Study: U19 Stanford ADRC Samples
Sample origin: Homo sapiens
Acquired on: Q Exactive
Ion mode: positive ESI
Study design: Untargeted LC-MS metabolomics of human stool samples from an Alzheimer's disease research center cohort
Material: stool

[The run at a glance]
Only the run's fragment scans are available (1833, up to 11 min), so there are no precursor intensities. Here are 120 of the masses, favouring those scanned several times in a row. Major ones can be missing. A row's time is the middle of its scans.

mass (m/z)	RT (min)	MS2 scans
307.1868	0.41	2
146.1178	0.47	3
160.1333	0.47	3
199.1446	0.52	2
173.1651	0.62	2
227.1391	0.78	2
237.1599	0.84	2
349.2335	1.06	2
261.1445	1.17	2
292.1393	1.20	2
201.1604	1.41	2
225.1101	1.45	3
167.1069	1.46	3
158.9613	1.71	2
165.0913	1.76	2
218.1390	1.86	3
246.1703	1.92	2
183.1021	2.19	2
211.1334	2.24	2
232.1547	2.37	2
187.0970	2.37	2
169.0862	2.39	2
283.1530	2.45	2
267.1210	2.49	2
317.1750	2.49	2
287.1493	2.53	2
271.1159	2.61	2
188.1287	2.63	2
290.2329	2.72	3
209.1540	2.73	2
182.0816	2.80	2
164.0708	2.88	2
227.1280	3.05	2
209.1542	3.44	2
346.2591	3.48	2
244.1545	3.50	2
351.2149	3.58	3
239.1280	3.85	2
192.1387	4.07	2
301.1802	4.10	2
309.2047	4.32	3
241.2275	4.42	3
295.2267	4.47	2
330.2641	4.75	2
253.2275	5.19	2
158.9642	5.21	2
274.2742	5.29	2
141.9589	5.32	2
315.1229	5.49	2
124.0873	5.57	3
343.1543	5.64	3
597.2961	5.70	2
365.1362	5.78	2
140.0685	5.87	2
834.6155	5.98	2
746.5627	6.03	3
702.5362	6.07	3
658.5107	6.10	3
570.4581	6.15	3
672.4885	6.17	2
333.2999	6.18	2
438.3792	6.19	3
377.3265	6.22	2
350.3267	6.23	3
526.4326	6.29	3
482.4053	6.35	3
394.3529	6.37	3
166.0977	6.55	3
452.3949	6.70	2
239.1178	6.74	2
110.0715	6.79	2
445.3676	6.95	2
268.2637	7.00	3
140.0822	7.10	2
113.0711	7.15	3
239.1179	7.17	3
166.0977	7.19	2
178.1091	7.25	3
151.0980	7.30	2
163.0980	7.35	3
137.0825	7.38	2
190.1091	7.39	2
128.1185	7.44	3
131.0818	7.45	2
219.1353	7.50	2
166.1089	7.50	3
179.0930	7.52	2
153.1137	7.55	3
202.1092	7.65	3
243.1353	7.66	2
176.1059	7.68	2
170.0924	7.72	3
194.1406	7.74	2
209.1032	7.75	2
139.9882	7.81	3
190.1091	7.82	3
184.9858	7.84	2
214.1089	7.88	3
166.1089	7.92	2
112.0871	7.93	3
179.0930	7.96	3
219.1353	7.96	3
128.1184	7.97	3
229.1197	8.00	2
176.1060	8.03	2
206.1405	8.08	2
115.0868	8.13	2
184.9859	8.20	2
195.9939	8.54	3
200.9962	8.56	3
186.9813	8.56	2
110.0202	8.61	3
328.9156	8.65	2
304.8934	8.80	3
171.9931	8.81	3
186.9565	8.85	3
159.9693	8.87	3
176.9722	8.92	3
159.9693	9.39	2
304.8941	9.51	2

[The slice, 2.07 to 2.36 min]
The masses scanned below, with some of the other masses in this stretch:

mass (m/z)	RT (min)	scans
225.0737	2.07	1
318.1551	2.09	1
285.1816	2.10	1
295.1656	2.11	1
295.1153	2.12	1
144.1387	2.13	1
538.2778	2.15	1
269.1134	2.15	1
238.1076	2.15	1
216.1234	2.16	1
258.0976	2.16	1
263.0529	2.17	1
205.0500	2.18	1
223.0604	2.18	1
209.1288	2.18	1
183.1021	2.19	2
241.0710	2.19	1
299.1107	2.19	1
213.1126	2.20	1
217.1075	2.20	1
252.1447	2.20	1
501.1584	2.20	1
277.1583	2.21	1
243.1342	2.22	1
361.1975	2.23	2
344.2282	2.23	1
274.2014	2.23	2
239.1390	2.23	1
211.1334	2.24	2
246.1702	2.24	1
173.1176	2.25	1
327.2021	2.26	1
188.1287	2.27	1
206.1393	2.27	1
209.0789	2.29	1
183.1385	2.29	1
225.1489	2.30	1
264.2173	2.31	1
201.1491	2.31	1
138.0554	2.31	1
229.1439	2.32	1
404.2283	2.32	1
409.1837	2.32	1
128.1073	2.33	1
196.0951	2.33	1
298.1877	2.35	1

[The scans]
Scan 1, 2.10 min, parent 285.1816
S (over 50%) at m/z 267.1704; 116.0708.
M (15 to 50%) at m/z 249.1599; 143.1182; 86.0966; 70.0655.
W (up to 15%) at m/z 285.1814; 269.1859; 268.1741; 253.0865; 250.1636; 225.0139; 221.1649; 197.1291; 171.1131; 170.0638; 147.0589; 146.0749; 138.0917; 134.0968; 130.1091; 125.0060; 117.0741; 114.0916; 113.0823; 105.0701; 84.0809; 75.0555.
Best ion formula, uncertain: C14H25N2O4+. (p = 0.82).
Annotated peaks: 70.0655 C4H8N+ | 86.0966 C5H12N+ | 114.0916 C6H12NO+ | 116.0708 C5H10NO2+ | 134.0968 C9H12N+ | 143.1182 C7H15N2O+ | 171.1131 C8H15N2O2+ | 221.1649 C13H21N2O+ (loss of CH2O2 + H2O) | 249.1599 C14H21N2O2+ (loss of 2 H2O) | 267.1704 C14H23N2O3+ (loss of H2O) | 285.1814 C14H25N2O4+ (precursor)

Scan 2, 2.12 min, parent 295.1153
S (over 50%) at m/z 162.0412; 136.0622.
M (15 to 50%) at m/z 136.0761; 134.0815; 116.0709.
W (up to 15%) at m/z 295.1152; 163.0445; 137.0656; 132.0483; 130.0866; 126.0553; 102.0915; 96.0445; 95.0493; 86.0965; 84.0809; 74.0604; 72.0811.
C11H15N6O4+; most likely C11H14N6O4 as [M+H]+. No structure assigned. (p = 0.95).
Chance of each structure for C11H14N6O4 [M+H]+: COC(=O)C(NC(=O)Nc1ncnc2nc[nH]c12)C(C)O (in silico): 0.21 | something else: 0.79
Annotated peaks: 72.0811 C4H10N+ | 74.0604 C3H8NO+ | 84.0809 C5H10N+ | 86.0965 C5H12N+ | 96.0445 C5H6NO+ | 116.0709 C5H10NO2+ | 126.0553 C6H8NO2+ | 130.0866 C6H12NO2+ | 134.0815 C5H12NO3+ | 136.0622 C5H6N5+ | 136.0761 C8H10NO+ | 162.0412 C6H4N5O+ | 295.1152 C11H15N6O4+ (precursor)

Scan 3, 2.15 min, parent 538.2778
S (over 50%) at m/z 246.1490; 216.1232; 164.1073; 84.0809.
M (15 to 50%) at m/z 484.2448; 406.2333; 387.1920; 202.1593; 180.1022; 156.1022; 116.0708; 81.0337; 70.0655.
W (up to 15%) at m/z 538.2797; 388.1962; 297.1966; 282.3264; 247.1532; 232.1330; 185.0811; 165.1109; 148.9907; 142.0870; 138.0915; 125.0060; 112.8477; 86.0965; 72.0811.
Ranked ion formulas (unconfirmed): C26H40N3O9+ 0.09. Precursor loses 3 H2O to 484.2448. Low-mass fragments fit 164.1073 C10H14NO+, 156.1022 C8H14NO2+, 142.0870 C7H12NO2+, 138.0915 C8H12NO+, 116.0708 C5H10NO2+, 86.0965 C5H12N+, 84.0809 C5H10N+, 81.0337 C5H5O+, 72.0811 C4H10N+, 70.0655 C4H8N+.

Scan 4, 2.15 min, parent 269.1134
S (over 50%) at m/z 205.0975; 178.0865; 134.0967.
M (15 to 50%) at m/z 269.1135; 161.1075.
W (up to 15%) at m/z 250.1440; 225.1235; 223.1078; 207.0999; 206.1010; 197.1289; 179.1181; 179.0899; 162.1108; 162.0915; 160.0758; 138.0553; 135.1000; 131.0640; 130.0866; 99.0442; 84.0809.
C12H17N2O5+; most likely C12H16N2O5 as [M+H]+. No structure assigned. (p = 0.99).
Chance of each structure for C12H16N2O5 [M+H]+: NC(CCCCn1c(C=O)ccc1C(=O)O)C(=O)O (in silico): 0.18 | something else: 0.82
Annotated peaks: 84.0809 C5H10N+ | 130.0866 C6H12NO2+ | 134.0967 C9H12N+ | 161.1075 C10H13N2+ | 178.0865 C10H12NO2+ (loss of C2H5NO3) | 179.1181 C10H15N2O+ (loss of C2H2O4) | 197.1289 C10H17N2O2+ (loss of C2O3) | 205.0975 C11H13N2O2+ (loss of CH2O2 + H2O) | 223.1078 C11H15N2O3+ (loss of CH2O2) | 225.1235 C11H17N2O3+ (loss of CO2) | 269.1135 C12H17N2O5+ (precursor)

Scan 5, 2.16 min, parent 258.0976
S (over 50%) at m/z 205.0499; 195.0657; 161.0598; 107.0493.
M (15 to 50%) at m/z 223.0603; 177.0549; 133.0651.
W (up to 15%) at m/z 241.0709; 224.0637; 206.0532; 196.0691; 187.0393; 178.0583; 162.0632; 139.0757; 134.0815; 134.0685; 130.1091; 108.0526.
C11H16NO6+; most likely C11H12O6 as [M+NH4]+. No structure assigned. (p = 0.98).
Chance of each structure for C11H12O6 [M+NH4]+: Eucomic acid, O=C(O)CC(O)(Cc1ccc(O)cc1)C(=O)O: 0.32 | something else: 0.68
Annotated peaks: 107.0493 C7H7O+ | 133.0651 C9H9O+ | 161.0598 C10H9O2+ | 177.0549 C10H9O3+ | 195.0657 C10H11O4+ (loss of CH5NO2) | 205.0499 C11H9O4+ (loss of 2 H2O + NH3) | 223.0603 C11H11O5+ (loss of H2O + NH3)

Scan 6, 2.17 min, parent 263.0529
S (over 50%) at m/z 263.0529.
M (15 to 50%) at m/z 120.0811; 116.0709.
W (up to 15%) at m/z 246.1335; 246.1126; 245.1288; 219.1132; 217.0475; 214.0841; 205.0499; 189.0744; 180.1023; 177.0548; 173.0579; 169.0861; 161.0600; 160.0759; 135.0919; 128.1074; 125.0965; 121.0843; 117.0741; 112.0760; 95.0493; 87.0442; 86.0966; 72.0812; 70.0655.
Elutes with scan 5, and together they fit one molecule, C11H12O6, as [M+NH4]+ there and [M+Na]+ here. From this scan alone: Ranked ion formulas (unconfirmed): C9H15N2O3S2+ 0.66. The first would be C9H14N2O3S2 as [M+H]+. Assuming C9H15N2O3S2+: assigned ions: 217.0475 C8H13N2OS2+, 135.0919 C8H11N2+, 120.0811 C8H10N+, 116.0709 C5H10NO2+, 95.0493 C6H7O+, 86.0966 C5H12N+, 72.0812 C4H10N+, 70.0655 C4H8N+.

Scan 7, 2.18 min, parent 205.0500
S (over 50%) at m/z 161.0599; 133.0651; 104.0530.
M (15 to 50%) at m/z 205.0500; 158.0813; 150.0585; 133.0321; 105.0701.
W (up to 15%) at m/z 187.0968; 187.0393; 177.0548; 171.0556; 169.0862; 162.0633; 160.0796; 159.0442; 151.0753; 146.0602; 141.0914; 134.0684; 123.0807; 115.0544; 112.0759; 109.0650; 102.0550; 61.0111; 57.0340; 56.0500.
C11H9O4+; most likely C11H8O4 as [M+H]+. No structure assigned. (p = 0.79).
Annotated peaks: 105.0701 C8H9+ (loss of C3O4) | 133.0651 C9H9O+ (loss of C2O3) | 159.0442 C10H7O2+ (loss of CH2O2) | 161.0599 C10H9O2+ (loss of CO2) | 177.0548 C10H9O3+ (loss of CO) | 187.0393 C11H7O3+ (loss of H2O) | 205.0500 C11H9O4+ (precursor)

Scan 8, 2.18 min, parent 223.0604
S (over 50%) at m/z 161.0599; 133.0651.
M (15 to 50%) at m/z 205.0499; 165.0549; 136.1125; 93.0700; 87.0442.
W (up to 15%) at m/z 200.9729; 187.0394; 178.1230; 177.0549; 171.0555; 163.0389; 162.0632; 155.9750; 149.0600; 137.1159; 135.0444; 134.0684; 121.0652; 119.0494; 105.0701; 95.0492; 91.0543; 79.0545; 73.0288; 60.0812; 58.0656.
Comes out with scan 5, and together they fit one molecule, C11H12O6, as [M+NH4]+ there and [M+H-H2O]+ here. That would make the ion C11H11O5+.
Annotated peaks: 79.0545 C6H7+ | 87.0442 C4H7O2+ | 91.0543 C7H7+ | 93.0700 C7H9+ | 105.0701 C8H9+ | 119.0494 C8H7O+ | 121.0652 C8H9O+ | 133.0651 C9H9O+ (loss of C2H2O4) | 135.0444 C8H7O2+ (loss of C3H4O3) | 161.0599 C10H9O2+ (loss of CH2O3) | 163.0389 C9H7O3+ (loss of C2H4O2) | 165.0549 C9H9O3+ (loss of C2H2O2) | 177.0549 C10H9O3+ (loss of CH2O2) | 187.0394 C11H7O3+ (loss of 2 H2O) | 205.0499 C11H9O4+ (loss of H2O)

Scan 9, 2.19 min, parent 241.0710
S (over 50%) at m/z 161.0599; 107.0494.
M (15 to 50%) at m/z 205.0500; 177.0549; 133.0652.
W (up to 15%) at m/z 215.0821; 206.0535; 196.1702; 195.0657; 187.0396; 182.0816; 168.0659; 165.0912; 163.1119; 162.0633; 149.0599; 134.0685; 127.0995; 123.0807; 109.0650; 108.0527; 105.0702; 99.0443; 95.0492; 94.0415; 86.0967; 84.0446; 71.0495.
Comes out with scan 5, and together they fit one molecule, C11H12O6, as [M+NH4]+ there and [M+H]+ here. [M+H]+ of C11H12O6; best candidate, uncertain: Eucomic acid, O=C(O)CC(O)(Cc1ccc(O)cc1)C(=O)O. (p = 0.60).
Chance of each structure for C11H12O6 [M+H]+: Eucomic acid, O=C(O)CC(O)(Cc1ccc(O)cc1)C(=O)O: 0.60 | 2-hydroxy-2-[2-(4-hydroxyphenyl)ethyl]propanedioic acid, O=C(O)C(O)(CCc1ccc(O)cc1)C(=O)O: 0.04 | O=C(O)C(Cc1ccc(O)c(CO)c1)C(=O)O: 0.03 | something else: 0.33
Annotated peaks: 95.0492 C6H7O+ | 99.0443 C5H7O2+ | 105.0702 C8H9+ | 107.0494 C7H7O+ | 109.0650 C7H9O+ | 123.0807 C8H11O+ | 133.0652 C9H9O+ | 161.0599 C10H9O2+ (loss of CH4O4) | 177.0549 C10H9O3+ (loss of CH2O2 + H2O) | 187.0396 C11H7O3+ (loss of 3 H2O) | 195.0657 C10H11O4+ (loss of CH2O2) | 205.0500 C11H9O4+ (loss of 2 H2O)

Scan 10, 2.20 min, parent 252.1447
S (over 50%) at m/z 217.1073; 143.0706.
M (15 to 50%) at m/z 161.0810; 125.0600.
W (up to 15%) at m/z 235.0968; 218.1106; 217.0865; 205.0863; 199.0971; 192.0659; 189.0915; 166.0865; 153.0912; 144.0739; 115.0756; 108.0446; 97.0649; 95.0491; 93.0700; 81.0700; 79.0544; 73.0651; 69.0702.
C10H22NO6+; most likely C10H18O6 as [M+NH4]+. No structure assigned. (p = 0.98).
Chance of each structure for C10H18O6 [M+NH4]+: 7-(2,3-dihydroxypropoxy)-7-oxoheptanoic acid, O=C(O)CCCCCC(=O)OCC(O)CO (in silico): 0.13 | O=C(O)CCCCCC(=O)OC(CO)CO (in silico): 0.05 | something else: 0.82
Annotated peaks: 69.0702 C5H9+ | 97.0649 C6H9O+ | 115.0756 C6H11O2+ | 125.0600 C7H9O2+ | 143.0706 C7H11O3+ | 161.0810 C7H13O4+ (loss of C3H9NO2) | 199.0971 C10H15O4+ (loss of 2 H2O + NH3) | 217.1073 C10H17O5+ (loss of H2O + NH3)

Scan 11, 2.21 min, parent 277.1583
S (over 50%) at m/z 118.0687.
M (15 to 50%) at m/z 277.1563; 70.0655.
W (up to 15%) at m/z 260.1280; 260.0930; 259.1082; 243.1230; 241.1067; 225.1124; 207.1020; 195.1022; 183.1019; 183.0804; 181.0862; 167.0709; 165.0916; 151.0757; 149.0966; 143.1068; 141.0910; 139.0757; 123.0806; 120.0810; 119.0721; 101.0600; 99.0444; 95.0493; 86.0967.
C12H25N2O3S+; most likely C12H24N2O3S as [M+H]+. No structure assigned. This scan alone may not settle the call. (p = 0.93).
Annotated peaks: 70.0655 C4H8N+ | 86.0967 C5H12N+ | 95.0493 C6H7O+ | 99.0444 C5H7O2+ | 101.0600 C5H9O2+ | 118.0687 C5H12NS+ | 120.0810 C8H10N+ | 139.0757 C8H11O2+ | 149.0966 C10H13O+ | 165.0916 C10H13O2+ | 183.1019 C10H15O3+ | 277.1563 C12H25N2O3S+ (precursor)

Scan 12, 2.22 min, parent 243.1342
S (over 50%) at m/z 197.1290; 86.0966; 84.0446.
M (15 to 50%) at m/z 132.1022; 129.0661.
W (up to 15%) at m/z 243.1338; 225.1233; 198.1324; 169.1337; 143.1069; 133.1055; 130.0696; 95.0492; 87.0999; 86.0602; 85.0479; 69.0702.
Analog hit: Pyroglutamylvaline | CC(C)C(NC(=O)C1CCC(=O)N1)C(=O)O | [M+H]+ | delta +14.0157 | +CH2. (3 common, 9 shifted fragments) Ion C11H19N2O4+, neutral C11H18N2O4. Most simply one more CH2 (methylated form or homolog), position undetermined. The formula is firmer than the structure.
Annotated peaks: 69.0702 C5H9+ | 84.0446 C4H6NO+ | 86.0966 C5H12N+ | 129.0661 C5H9N2O2+ | 132.1022 C6H14NO2+ | 169.1337 C9H17N2O+ (loss of C2H2O3) | 197.1290 C10H17N2O2+ (loss of CH2O2) | 225.1233 C11H17N2O3+ (loss of H2O) | 243.1338 C11H19N2O4+ (precursor)

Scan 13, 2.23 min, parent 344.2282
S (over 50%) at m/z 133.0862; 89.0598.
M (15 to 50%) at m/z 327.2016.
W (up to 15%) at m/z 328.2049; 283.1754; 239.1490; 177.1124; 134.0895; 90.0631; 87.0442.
[M+NH4]+ of C14H30O8: heptaethylene glycol, OCCOCCOCCOCCOCCOCCOCCO. (p = 0.96).
Chance of each structure for C14H30O8 [M+NH4]+: heptaethylene glycol, OCCOCCOCCOCCOCCOCCOCCO: 0.96 | something else: 0.04
Annotated peaks: 89.0598 C4H9O2+ (*CCOCCO) | 133.0862 C6H13O3+ (*CCOCCOCCO) | 177.1124 C8H17O4+ (*CCOCCOCCOCCO) | 327.2016 C14H31O8+ (loss of NH3)

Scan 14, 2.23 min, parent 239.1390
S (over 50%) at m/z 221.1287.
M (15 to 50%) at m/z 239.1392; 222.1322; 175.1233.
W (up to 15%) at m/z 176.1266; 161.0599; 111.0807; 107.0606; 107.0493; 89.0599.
C12H19N2O3+; most likely C12H18N2O3 as [M+H]+. No structure assigned. (p = 0.98).
Annotated peaks: 107.0493 C7H7O+ | 107.0606 C6H7N2+ | 175.1233 C11H15N2+ (loss of CH2O2 + H2O) | 221.1287 C12H17N2O2+ (loss of H2O) | 239.1392 C12H19N2O3+ (precursor)

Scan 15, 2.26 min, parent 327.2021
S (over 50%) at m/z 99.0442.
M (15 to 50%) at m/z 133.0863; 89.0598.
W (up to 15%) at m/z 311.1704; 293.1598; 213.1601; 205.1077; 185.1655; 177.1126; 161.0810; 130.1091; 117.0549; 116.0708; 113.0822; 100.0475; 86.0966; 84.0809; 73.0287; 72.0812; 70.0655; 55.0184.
Elutes with scan 13, and the two masses fit one molecule, C14H30O8, as [M+NH4]+ there and [M+H]+ here. [M+H]+ of C14H30O8; best candidate, uncertain: heptaethylene glycol, OCCOCCOCCOCCOCCOCCOCCO. (p = 0.69).
Chance of each structure for C14H30O8 [M+H]+: heptaethylene glycol, OCCOCCOCCOCCOCCOCCOCCO: 0.69 | something else: 0.31
Annotated peaks: 73.0287 C3H5O2+ | 89.0598 C4H9O2+ | 99.0442 C5H7O2+ | 117.0549 C5H9O3+ | 133.0863 C6H13O3+

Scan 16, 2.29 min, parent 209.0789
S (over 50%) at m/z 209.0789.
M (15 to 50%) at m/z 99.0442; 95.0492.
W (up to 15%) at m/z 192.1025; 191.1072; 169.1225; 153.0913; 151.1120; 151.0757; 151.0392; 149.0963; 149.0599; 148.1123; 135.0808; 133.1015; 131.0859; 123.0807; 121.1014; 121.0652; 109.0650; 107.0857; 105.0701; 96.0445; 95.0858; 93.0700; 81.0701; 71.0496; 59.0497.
Low-mass fragments fit 123.0807 C8H11O+, 109.0650 C7H9O+, 107.0857 C8H11+, 99.0442 C5H7O2+, 95.0858 C7H11+, 95.0492 C6H7O+, 93.0700 C7H9+, 81.0701 C6H9+, 71.0496 C4H7O+, 59.0497 C3H7O+.

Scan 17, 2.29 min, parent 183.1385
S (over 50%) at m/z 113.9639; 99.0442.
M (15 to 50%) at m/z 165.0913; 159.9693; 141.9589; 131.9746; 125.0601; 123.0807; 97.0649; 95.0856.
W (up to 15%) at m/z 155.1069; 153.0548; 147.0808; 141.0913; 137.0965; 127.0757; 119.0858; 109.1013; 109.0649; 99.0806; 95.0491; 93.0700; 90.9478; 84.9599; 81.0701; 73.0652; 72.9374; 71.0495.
Ion formula C11H19O2+; adduct and structure open. Another ion of the same compound would help confirm this. (p = 0.98).
Annotated peaks: 71.0495 C4H7O+ | 73.0652 C4H9O+ | 81.0701 C6H9+ | 93.0700 C7H9+ (loss of C4H10O2) | 95.0491 C6H7O+ (loss of C5H12O) | 95.0856 C7H11+ (loss of C4H8O2) | 97.0649 C6H9O+ (loss of C5H10O) | 99.0442 C5H7O2+ (loss of C6H12) | 99.0806 C6H11O+ (loss of C5H8O) | 109.0649 C7H9O+ (loss of C4H10O) | 109.1013 C8H13+ (loss of C3H6O2) | 119.0858 C9H11+ | 123.0807 C8H11O+ (loss of C3H8O) | 125.0601 C7H9O2+ (loss of C4H10) | 127.0757 C7H11O2+ (loss of C4H8) | 137.0965 C9H13O+ (loss of C2H6O) | 141.0913 C8H13O2+ (loss of C3H6) | 155.1069 C9H15O2+ (loss of C2H4)

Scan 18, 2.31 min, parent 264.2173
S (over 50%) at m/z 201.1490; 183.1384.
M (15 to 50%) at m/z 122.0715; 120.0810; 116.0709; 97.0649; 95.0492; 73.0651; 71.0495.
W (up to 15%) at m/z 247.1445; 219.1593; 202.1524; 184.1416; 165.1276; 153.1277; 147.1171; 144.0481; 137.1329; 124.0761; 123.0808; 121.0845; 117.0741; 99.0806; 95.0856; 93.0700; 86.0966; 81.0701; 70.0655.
Best ion formula, uncertain: C13H30NO4+. (p = 0.81).
Annotated peaks: 71.0495 C4H7O+ | 73.0651 C4H9O+ | 81.0701 C6H9+ | 93.0700 C7H9+ | 95.0492 C6H7O+ | 95.0856 C7H11+ | 97.0649 C6H9O+ | 99.0806 C6H11O+ | 123.0808 C8H11O+ | 137.1329 C10H17+ | 147.1171 C11H15+ | 153.1277 C10H17O+ | 165.1276 C11H17O+ | 183.1384 C11H19O2+ | 201.1490 C11H21O3+ | 219.1593 C11H23O4+ (loss of C2H7N)

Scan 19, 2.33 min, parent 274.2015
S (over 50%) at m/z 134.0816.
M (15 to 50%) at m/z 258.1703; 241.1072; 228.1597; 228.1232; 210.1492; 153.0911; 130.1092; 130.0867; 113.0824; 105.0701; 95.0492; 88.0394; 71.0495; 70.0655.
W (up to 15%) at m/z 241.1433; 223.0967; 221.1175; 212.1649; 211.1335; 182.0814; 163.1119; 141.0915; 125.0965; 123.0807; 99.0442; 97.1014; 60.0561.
Tentatively Decanoylhomoserine, CCCCCCCCCC(=O)NC(CCO)C(=O)O or a related isomer (C14H27NO4, [M+H]+). (p = 0.68).
Annotated peaks: 70.0655 C4H8N+ | 71.0495 C4H7O+ | 88.0394 C3H6NO2+ | 95.0492 C6H7O+ | 97.1014 C7H13+ | 99.0442 C5H7O2+ | 105.0701 C8H9+ | 123.0807 C8H11O+ | 125.0965 C8H13O+ | 130.0867 C6H12NO2+ | 134.0816 C5H12NO3+ | 141.0915 C8H13O2+ | 163.1119 C11H15O+ | 210.1492 C12H20NO2+ | 211.1335 C12H19O3+ | 212.1649 C12H22NO2+ (loss of C2H6O2) | 228.1597 C12H22NO3+ (loss of C2H6O) | 258.1703 C13H24NO4+ (loss of CH4)

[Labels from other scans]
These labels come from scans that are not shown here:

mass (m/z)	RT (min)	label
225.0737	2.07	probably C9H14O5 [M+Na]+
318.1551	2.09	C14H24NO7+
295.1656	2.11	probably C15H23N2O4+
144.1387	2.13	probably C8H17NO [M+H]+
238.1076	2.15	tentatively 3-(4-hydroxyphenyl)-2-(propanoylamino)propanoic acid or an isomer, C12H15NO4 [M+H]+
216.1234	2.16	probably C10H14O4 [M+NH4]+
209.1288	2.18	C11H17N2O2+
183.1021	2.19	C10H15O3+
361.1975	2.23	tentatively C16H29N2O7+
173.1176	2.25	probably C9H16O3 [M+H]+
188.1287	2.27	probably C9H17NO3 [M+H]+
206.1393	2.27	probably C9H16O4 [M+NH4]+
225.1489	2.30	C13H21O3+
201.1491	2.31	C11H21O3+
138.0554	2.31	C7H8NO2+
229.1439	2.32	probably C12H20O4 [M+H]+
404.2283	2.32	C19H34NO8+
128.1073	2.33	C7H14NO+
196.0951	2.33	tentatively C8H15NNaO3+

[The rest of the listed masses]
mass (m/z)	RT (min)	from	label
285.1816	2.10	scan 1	tentatively C14H25N2O4+
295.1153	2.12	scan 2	probably C11H14N6O4 [M+H]+
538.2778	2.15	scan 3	not assigned
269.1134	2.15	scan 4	probably C12H16N2O5 [M+H]+
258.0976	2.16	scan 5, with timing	probably [M+NH4]+ of the molecule that gives 241.0710 (tentatively Eucomic acid)
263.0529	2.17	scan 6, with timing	probably [M+Na]+ of the molecule that gives 241.0710 (tentatively Eucomic acid)
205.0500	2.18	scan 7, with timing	probably [M+H-2H2O]+ of the molecule that gives 241.0710 (tentatively Eucomic acid)
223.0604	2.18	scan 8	probably C11H10O5 [M+H]+
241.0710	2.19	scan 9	tentatively Eucomic acid, C11H12O6 [M+H]+
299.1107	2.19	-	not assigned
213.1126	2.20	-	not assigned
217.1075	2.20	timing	probably [M+H-H2O]+ of the molecule that gives 252.1447 (C10H18O6)
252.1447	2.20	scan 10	probably C10H18O6 [M+NH4]+
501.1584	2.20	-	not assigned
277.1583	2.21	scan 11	probably C12H24N2O3S [M+H]+
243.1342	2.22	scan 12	probably C11H18N2O4 [M+H]+
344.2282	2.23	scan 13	heptaethylene glycol, C14H30O8 [M+NH4]+, usually a lab contaminant
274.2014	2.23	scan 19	tentatively Decanoylhomoserine or an isomer, C14H27NO4 [M+H]+
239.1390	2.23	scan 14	probably C12H18N2O3 [M+H]+
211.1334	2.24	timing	probably [M+H-H2O]+ of the molecule that gives 229.1439 (C12H20O4)
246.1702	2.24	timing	probably [M+NH4]+ of the molecule that gives 229.1439 (C12H20O4)
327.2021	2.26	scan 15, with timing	probably [M+H]+ of the molecule that gives 344.2282 (heptaethylene glycol), usually a lab contaminant
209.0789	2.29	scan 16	not assigned
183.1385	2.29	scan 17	probably C11H19O2+
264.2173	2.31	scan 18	tentatively C13H30NO4+
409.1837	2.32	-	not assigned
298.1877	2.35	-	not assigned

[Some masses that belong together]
- At 2.19 min, 4 masses probably come from one molecule, tentatively Eucomic acid (C11H12O6): 241.0710 [M+H]+, 263.0529 [M+Na]+, 258.0976 [M+NH4]+ and 205.0500 [M+H-2H2O]+.
- At 2.20 min, 2 masses probably come from one molecule, C10H18O6: 252.1447 [M+NH4]+ and 217.1075 [M+H-H2O]+.
- At 2.23 min, 2 masses probably come from one molecule, heptaethylene glycol (C14H30O8), usually a lab contaminant: 344.2282 [M+NH4]+ and 327.2021 [M+H]+.
- At 2.32 min, 3 masses probably come from one molecule, C12H20O4: 229.1439 [M+H]+, 246.1702 [M+NH4]+ and 211.1334 [M+H-H2O]+.